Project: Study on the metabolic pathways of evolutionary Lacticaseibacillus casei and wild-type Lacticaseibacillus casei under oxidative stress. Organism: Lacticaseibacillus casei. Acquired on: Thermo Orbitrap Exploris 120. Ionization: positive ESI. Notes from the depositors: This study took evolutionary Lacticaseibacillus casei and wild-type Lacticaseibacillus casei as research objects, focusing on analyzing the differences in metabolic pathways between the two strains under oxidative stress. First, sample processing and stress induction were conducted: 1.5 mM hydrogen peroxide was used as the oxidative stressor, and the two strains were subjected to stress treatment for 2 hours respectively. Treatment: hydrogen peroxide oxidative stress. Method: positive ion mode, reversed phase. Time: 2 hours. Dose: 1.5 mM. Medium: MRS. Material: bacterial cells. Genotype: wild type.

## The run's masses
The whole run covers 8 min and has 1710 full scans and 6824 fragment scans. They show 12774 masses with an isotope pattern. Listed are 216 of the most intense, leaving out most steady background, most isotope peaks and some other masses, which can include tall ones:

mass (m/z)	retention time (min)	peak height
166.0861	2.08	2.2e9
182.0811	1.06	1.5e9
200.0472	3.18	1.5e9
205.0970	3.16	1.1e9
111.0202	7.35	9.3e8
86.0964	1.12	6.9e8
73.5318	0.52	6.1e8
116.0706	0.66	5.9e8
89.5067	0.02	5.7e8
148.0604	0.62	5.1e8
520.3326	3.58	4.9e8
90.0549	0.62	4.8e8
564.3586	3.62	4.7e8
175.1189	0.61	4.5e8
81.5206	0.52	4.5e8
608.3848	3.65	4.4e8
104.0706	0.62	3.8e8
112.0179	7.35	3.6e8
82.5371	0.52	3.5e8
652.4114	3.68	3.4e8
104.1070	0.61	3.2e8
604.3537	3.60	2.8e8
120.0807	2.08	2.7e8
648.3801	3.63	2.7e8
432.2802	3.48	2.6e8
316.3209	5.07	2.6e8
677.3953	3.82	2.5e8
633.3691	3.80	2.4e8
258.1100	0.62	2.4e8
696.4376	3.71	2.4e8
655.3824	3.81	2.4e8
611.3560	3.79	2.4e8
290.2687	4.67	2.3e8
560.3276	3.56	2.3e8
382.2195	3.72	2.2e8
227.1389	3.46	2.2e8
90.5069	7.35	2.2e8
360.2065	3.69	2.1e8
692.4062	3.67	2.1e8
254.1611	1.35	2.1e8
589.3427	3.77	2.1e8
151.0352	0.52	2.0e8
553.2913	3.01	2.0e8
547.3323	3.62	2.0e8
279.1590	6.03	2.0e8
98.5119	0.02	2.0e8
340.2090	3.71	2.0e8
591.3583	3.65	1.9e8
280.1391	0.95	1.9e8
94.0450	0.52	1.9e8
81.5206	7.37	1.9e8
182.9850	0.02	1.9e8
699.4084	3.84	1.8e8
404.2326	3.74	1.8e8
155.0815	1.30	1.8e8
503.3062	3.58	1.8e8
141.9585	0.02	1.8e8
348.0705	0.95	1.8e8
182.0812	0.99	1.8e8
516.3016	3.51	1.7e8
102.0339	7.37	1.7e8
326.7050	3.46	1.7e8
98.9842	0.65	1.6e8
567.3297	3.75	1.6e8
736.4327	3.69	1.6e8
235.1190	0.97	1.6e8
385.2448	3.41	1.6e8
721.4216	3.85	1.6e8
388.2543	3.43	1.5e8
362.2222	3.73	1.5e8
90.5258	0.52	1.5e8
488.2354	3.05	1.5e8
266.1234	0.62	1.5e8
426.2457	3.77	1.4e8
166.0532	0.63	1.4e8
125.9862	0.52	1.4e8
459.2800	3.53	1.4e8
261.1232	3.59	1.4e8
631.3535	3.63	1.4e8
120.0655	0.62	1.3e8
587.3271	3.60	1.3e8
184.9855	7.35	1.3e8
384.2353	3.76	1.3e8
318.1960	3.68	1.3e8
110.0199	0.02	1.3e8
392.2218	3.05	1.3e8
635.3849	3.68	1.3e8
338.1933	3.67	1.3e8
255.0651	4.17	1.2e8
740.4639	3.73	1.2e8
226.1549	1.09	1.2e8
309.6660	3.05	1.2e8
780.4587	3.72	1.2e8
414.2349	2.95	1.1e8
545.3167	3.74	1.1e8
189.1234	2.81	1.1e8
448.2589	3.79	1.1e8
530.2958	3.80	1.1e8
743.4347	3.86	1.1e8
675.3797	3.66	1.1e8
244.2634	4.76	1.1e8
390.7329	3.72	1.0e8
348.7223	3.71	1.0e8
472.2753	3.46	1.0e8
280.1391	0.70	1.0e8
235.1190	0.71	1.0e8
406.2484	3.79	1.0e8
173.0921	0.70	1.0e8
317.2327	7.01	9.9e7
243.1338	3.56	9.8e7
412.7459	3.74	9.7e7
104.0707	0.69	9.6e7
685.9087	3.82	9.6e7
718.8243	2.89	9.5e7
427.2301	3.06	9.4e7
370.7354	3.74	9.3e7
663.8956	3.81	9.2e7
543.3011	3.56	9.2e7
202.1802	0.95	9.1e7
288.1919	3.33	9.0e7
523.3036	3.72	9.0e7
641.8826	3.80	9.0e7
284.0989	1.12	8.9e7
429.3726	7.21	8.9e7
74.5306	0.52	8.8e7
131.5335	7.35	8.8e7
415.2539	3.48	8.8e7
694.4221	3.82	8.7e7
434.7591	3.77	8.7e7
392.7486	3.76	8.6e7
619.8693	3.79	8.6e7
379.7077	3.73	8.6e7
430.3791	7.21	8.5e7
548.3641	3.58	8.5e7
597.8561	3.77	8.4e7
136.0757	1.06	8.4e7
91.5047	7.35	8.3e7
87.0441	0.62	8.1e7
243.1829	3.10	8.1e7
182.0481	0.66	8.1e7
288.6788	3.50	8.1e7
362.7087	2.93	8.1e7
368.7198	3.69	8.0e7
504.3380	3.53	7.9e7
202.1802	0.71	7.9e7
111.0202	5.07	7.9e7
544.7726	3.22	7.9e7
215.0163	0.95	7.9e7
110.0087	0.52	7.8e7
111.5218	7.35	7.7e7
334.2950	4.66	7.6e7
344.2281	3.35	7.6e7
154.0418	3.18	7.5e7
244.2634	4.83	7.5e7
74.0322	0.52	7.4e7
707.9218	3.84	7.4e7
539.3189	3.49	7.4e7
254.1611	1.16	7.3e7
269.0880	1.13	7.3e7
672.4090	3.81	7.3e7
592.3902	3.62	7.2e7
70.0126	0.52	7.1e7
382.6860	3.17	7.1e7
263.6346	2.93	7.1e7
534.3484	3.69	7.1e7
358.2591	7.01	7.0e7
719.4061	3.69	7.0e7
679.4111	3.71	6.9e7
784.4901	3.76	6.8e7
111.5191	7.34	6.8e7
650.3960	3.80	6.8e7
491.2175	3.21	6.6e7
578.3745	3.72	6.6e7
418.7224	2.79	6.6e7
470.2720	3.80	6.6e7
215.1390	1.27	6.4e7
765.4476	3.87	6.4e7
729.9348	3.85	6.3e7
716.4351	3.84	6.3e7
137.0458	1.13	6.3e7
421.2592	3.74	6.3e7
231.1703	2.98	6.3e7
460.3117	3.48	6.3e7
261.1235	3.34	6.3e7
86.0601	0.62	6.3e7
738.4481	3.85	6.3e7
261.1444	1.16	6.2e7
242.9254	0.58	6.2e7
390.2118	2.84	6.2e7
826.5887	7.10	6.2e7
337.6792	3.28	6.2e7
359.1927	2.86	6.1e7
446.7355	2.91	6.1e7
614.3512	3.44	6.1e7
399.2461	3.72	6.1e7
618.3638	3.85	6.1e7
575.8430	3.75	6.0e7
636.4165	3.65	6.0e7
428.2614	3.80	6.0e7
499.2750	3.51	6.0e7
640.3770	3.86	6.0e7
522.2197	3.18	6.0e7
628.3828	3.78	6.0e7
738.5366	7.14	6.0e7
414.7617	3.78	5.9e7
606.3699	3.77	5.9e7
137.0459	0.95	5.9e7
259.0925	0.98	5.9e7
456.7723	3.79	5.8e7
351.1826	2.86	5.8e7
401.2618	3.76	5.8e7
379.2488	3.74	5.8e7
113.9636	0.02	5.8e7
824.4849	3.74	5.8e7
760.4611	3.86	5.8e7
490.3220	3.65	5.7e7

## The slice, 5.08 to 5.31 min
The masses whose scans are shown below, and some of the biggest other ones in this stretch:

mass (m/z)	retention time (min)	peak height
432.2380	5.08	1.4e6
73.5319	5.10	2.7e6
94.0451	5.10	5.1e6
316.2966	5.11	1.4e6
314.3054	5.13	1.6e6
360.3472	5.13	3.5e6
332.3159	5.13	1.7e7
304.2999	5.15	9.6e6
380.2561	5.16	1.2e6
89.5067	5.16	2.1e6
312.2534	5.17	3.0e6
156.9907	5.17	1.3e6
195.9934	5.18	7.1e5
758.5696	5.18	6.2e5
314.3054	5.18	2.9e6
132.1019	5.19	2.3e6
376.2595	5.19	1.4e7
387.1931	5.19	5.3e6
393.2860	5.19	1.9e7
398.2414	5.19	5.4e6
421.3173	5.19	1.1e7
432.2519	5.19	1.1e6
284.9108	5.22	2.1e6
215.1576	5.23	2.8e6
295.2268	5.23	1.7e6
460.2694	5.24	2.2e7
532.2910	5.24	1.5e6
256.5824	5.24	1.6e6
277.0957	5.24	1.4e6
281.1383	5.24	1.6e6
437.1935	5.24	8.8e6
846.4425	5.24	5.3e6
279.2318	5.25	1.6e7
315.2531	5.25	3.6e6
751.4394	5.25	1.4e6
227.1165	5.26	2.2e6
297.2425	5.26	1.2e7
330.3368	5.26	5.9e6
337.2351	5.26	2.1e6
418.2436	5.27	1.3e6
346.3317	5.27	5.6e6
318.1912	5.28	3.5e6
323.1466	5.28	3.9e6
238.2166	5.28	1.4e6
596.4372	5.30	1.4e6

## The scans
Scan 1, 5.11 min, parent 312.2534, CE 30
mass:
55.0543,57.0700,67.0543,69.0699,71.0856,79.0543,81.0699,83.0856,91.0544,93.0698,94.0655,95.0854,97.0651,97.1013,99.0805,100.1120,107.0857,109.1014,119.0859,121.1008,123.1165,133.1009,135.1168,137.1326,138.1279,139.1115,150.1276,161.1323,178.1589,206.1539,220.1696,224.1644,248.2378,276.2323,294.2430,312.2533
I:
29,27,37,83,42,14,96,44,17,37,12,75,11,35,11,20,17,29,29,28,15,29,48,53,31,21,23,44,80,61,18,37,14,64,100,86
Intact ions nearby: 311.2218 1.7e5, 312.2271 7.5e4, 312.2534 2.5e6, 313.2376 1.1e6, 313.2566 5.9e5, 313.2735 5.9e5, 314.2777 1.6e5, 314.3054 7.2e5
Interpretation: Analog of FA 16:1; mass difference +57.0215, +C2H3NO. Likely C18H33NO3, observed as [M+H]+. The formula is firmer than the structure.
Peak assignments:
- 312.2533 C18H34NO3+ (precursor)
- 294.2430 C18H32NO2+ (H2O lost)
- 276.2323 C18H30NO+ (2 H2O lost)
- 224.1644 C13H22NO2+ (C5H12O lost)
- 139.1115 C9H15O+
- 137.1326 C10H17+
- 135.1168 C10H15+
- 123.1165 C9H15+
- 121.1008 C9H13+
- 109.1014 C8H13+
- 107.0857 C8H11+
- 99.0805 C6H11O+
- 97.1013 C7H13+
- 97.0651 C6H9O+
- 95.0854 C7H11+
- 93.0698 C7H9+
- 91.0544 C7H7+
- 83.0856 C6H11+
- 81.0699 C6H9+
- 79.0543 C6H7+
- 71.0856 C5H11+
- 69.0699 C5H9+
- 67.0543 C5H7+
- 57.0700 C4H9+
- 55.0543 C4H7+

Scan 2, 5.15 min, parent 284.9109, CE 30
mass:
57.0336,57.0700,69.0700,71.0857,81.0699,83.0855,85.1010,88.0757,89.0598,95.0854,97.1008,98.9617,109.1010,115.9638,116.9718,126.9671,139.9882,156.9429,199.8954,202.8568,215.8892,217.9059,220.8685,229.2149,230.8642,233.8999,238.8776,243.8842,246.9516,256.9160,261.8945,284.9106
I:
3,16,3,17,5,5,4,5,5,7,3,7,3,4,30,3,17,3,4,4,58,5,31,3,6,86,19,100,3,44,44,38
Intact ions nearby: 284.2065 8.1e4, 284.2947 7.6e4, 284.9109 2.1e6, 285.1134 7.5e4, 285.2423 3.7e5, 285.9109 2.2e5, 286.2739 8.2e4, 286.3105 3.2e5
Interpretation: Likely inorganic or metal-containing ion. Estimated probability 0.80.

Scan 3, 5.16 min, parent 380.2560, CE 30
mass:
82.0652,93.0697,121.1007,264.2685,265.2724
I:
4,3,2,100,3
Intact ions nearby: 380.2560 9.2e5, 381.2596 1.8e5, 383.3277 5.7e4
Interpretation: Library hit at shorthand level: SPBP 18:1;O2 | C18H38NO5P | [M+H]+. Belongs to sphingoid base phosphate.
Peak assignments:
- 121.1007 C9H13+
- 93.0697 C7H9+
- 82.0652 C5H8N+

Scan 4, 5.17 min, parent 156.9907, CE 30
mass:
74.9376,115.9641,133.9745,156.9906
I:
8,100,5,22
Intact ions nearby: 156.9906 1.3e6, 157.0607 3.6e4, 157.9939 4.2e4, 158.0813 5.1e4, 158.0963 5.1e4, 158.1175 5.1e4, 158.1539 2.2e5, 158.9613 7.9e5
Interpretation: Likely inorganic or metal-containing ion. Estimated probability 0.80.

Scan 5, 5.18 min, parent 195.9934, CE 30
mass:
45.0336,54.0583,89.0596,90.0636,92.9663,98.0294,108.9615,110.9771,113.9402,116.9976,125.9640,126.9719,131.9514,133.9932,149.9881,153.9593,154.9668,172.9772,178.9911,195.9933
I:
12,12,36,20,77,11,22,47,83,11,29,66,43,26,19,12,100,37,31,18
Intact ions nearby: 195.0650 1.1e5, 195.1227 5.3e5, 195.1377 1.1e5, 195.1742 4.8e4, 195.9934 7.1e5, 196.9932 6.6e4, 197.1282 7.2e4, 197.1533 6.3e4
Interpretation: Likely inorganic or metal-containing ion. Estimated probability 0.80.

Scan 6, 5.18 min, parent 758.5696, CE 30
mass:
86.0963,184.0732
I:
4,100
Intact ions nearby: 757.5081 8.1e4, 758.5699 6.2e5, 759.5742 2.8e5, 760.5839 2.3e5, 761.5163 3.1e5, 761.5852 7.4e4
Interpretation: Likely formula C42H80NO8P ([M+H]+, ion C42H81NO8P+). Estimated probability 0.88. Class: Glycerophospholipids.
Peak assignments:
- 184.0732 C5H15NO4P+

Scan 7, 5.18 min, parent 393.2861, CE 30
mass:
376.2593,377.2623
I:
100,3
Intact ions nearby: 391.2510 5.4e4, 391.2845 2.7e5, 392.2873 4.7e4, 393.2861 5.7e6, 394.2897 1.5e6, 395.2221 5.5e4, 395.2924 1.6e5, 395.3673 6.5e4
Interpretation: Tentative composition C21H37N4O3+. Estimated probability 0.60.
Ranked candidates for C21H33N3O3 [M+NH4]+:
- 46% CC(C)(C)C(=O)Nc1cc(NC(=O)C(C)(C)C)cc(NC(=O)C(C)(C)C)c1
- 54% none of these
Peak assignments:
- 376.2593 C21H34N3O3+ (NH3 lost)

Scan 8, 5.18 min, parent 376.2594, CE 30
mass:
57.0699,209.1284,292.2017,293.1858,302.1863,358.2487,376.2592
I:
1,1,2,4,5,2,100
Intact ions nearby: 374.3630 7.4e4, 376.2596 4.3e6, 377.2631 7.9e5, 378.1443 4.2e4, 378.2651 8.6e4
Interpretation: Comes out with scan 7, and the two masses fit one molecule, C21H33N3O3, as [M+NH4]+ there and [M+H]+ here. That would make the ion C21H34N3O3+.
Peak assignments:
- 376.2592 C21H34N3O3+ (precursor)
- 358.2487 C21H32N3O2+ (H2O lost)
- 302.1863 C17H24N3O2+ (C4H10O lost)
- 293.1858 C16H25N2O3+ (C5H9N lost)
- 292.2017 C16H26N3O2+ (C5H8O lost)
- 209.1284 C11H17N2O2+
- 57.0699 C4H9+

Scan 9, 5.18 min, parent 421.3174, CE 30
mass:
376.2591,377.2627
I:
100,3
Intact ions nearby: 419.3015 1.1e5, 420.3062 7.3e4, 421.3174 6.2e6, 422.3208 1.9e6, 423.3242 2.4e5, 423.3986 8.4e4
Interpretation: Tentative composition C23H41N4O3+. Estimated probability 0.51.
Peak assignments:
- 376.2591 C21H34N3O3+ (C2H7N lost)

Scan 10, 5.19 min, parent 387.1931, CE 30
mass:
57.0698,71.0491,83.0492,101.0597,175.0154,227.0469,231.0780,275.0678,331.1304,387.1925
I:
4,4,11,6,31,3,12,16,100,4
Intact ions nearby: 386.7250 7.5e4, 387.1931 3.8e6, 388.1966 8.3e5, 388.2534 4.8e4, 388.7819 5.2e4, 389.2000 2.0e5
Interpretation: Candidate ion formulas, none certain: C19H32O6P+ 0.85; C24H28NaO3+ 0.10. Top candidate: [M+H]+ of C19H31O6P. Under C19H32O6P+: fragments: 331.1304 C15H24O6P+, 275.0678 C11H16O6P+, 231.0780 C10H16O4P+, 175.0154 C6H8O4P+, 101.0597 C5H9O2+, 83.0492 C5H7O+. Losses from the precursor: C4H8 to 331.1304.

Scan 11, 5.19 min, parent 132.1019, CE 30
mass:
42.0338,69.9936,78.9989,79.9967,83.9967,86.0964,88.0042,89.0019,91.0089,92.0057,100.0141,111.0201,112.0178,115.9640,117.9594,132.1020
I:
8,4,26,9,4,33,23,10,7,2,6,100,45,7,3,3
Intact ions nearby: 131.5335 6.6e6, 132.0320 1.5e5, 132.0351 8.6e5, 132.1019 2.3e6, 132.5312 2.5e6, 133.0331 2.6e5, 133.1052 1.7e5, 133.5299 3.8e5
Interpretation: Ion formula C6H14NO2+; adduct and structure open. Much of the strong signal is not assigned to this ion. The spectrum may be mixed.

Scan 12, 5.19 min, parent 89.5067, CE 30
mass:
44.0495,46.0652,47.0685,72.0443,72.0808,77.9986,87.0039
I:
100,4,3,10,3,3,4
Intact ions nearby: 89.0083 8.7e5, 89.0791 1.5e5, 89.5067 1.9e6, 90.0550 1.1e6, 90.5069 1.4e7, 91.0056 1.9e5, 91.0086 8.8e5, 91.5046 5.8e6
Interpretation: Unknown. The spectrum may be mixed.

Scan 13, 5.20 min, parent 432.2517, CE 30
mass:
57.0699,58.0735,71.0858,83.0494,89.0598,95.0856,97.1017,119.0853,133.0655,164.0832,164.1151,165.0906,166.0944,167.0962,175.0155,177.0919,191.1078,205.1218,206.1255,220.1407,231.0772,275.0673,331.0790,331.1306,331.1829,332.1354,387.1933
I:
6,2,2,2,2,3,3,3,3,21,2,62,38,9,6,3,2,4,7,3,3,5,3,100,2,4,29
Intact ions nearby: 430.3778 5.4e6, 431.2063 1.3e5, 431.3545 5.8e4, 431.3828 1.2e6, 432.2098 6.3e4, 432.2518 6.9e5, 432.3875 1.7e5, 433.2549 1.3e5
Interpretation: Losses from the precursor: C2H7N to 387.1933. Small ions: 57.0699 C4H9+.

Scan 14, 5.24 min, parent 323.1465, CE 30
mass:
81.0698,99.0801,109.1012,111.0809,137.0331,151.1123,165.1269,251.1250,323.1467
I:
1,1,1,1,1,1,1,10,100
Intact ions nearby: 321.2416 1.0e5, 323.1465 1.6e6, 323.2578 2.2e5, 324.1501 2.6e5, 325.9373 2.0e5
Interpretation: Likely formula C15H24O6 ([M+Na]+, ion C15H24NaO6+). Estimated probability 0.97.
Peak assignments:
- 323.1467 C15H24NaO6+ (precursor)
- 251.1250 C12H20NaO4+ (C3H4O2 lost)
- 165.1269 C11H17O+
- 151.1123 C10H15O+
- 111.0809 C7H11O+
- 109.1012 C8H13+
- 99.0801 C6H11O+
- 81.0698 C6H9+

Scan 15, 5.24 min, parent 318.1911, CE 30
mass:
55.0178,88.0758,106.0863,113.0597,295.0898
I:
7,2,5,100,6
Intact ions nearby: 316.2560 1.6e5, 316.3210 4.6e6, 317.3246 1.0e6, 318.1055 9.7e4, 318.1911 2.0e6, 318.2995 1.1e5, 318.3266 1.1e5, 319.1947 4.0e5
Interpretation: Comes out with scan 14, and together they fit one molecule, C15H24O6, as [M+Na]+ there and [M+NH4]+ here. So this ion is probably C15H28NO6+.
Peak assignments:
- 113.0597 C6H9O2+
- 55.0178 C3H3O+

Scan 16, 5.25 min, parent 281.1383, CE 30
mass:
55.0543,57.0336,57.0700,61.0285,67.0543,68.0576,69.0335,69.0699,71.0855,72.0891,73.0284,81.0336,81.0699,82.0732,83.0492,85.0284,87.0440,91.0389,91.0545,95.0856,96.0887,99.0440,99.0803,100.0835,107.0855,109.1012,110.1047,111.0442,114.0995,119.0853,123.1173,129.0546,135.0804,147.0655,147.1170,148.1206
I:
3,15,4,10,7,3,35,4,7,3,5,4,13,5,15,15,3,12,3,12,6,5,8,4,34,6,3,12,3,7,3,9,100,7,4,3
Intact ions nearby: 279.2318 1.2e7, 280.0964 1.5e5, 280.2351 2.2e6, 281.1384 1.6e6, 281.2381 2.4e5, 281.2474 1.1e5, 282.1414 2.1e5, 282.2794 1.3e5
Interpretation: Ion formula C15H21O5+; adduct and structure open. Estimated probability 1.00.
Ranked candidates for C15H22O6 [M+H-H2O]+:
- 27% Cc1ccc(C2OC(CO)C(O)C(C(O)CO)O2)cc1C
- 9% Cc1ccc(C2OCC(O)C(C(O)C(O)CO)O2)cc1C
- 7% Cc1ccc(C2OCC(O)C(C(O)C(O)CO)O2)c(C)c1
- 57% none of these
Peak assignments:
- 147.0655 C6H11O4+
- 135.0804 C9H11O+
- 129.0546 C6H9O3+
- 119.0853 C9H11+
- 111.0442 C6H7O2+
- 109.1012 C8H13+
- 107.0855 C8H11+
- 99.0803 C6H11O+
- 99.0440 C5H7O2+
- 95.0856 C7H11+
- 91.0389 C3H7O3+
- 85.0284 C4H5O2+
- 83.0492 C5H7O+
- 81.0699 C6H9+
- 81.0336 C5H5O+
- 73.0284 C3H5O2+
- 71.0855 C5H11+
- 69.0335 C4H5O+
- 67.0543 C5H7+
- 61.0285 C2H5O2+
- 57.0336 C3H5O+

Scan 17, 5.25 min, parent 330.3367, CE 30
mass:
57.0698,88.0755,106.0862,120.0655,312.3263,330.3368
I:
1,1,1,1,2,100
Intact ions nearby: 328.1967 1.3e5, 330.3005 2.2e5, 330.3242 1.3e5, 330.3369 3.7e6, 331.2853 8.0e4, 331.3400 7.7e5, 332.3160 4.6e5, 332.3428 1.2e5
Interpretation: Ion formula C20H44NO2+; adduct and structure open. Estimated probability 0.99.
Ranked candidates:
- 47% 2-[hexadecyl(2-hydroxyethyl)amino]ethanol, CCCCCCCCCCCCCCCCN(CCO)CCO as [M+H]+
- 4% eicosanoate, CCCCCCCCCCCCCCCCCCCC(=O)O as [M+NH4]+
- 49% none of these
Peak assignments:
- 330.3368 C20H44NO2+ (precursor)
- 312.3263 C20H42NO+ (H2O lost)
- 106.0862 C4H12NO2+
- 88.0755 C4H10NO+
- 57.0698 C4H9+

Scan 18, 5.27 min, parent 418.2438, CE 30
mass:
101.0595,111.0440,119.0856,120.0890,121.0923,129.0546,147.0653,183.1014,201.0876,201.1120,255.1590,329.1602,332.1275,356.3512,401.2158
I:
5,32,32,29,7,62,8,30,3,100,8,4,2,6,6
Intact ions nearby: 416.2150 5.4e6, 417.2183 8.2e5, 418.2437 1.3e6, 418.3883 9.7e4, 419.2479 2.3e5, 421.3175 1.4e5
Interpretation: Ion formula C20H36NO8+; adduct and structure open. Estimated probability 1.00.
Peak assignments:
- 401.2158 C20H33O8+ (NH3 lost)
- 255.1590 C14H23O4+
- 201.1120 C10H17O4+
- 183.1014 C10H15O3+
- 147.0653 C6H11O4+
- 129.0546 C6H9O3+
- 119.0856 C9H11+
- 111.0440 C6H7O2+
- 101.0595 C5H9O2+

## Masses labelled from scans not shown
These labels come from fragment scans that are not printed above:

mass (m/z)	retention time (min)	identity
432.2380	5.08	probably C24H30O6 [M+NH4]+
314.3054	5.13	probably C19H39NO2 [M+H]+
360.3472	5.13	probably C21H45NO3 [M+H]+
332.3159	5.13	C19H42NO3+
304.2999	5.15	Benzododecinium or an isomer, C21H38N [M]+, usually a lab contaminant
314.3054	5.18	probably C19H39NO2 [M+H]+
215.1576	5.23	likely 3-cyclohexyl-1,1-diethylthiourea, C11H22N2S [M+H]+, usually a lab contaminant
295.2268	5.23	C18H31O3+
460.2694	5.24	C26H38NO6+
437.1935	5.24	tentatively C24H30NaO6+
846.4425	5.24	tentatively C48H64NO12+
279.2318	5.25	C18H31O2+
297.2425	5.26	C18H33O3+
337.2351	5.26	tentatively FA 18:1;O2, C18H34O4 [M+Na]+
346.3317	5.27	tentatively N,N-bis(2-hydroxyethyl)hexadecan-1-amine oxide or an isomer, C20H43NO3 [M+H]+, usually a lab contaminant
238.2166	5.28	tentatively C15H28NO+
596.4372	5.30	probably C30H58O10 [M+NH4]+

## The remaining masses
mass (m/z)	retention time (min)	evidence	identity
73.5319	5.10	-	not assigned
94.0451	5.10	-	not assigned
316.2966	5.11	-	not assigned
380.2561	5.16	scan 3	putatively SPBP 18:1;O2, C18H38NO5P [M+H]+
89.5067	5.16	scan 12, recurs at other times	not assigned (perhaps background, or a peak's tail)
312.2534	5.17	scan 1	probably C18H33NO3 [M+H]+
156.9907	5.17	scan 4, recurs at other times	probably an inorganic or metal-containing ion (perhaps background, or a peak's tail)
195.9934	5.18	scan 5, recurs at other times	probably an inorganic or metal-containing ion (perhaps background, or a peak's tail)
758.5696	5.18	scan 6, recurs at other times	probably C42H80NO8P [M+H]+ (perhaps background, or a peak's tail)
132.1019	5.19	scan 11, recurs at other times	probably C6H14NO2+ (the spectrum may be mixed) (perhaps background, or a peak's tail)
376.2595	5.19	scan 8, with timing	probably [M+H]+ of the molecule that gives 393.2860 (tentatively C21H33N3O3)
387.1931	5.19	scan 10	not assigned
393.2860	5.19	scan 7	tentatively C21H37N4O3+, which with 376.2595 and 398.2414 fits [M+NH4]+ of C21H33N3O3
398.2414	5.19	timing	probably [M+Na]+ of the molecule that gives 393.2860 (tentatively C21H33N3O3)
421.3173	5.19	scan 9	tentatively C23H41N4O3+
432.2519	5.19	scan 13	not assigned
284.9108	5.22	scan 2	probably an inorganic or metal-containing ion
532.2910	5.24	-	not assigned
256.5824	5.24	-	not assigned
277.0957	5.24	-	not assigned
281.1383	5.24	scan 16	C15H21O5+
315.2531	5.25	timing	probably [M+H]+ of the molecule that gives 337.2351 (tentatively FA 18:1;O2)
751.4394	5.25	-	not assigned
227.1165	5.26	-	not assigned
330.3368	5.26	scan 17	C20H44NO2+
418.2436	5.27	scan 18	C20H36NO8+
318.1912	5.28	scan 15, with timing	probably [M+NH4]+ of the molecule that gives 323.1466 (C15H24O6)
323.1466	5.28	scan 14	probably C15H24O6 [M+Na]+

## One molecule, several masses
- At 5.19 min, 3 masses probably come from one molecule, C21H33N3O3: 393.2860 [M+NH4]+, 376.2595 [M+H]+ and 398.2414 [M+Na]+.
- At 5.26 min, 2 masses probably come from one molecule, tentatively FA 18:1;O2 (C18H34O4): 337.2351 [M+Na]+ and 315.2531 [M+H]+.
- At 5.28 min, 2 masses probably come from one molecule, C15H24O6: 323.1466 [M+Na]+ and 318.1912 [M+NH4]+.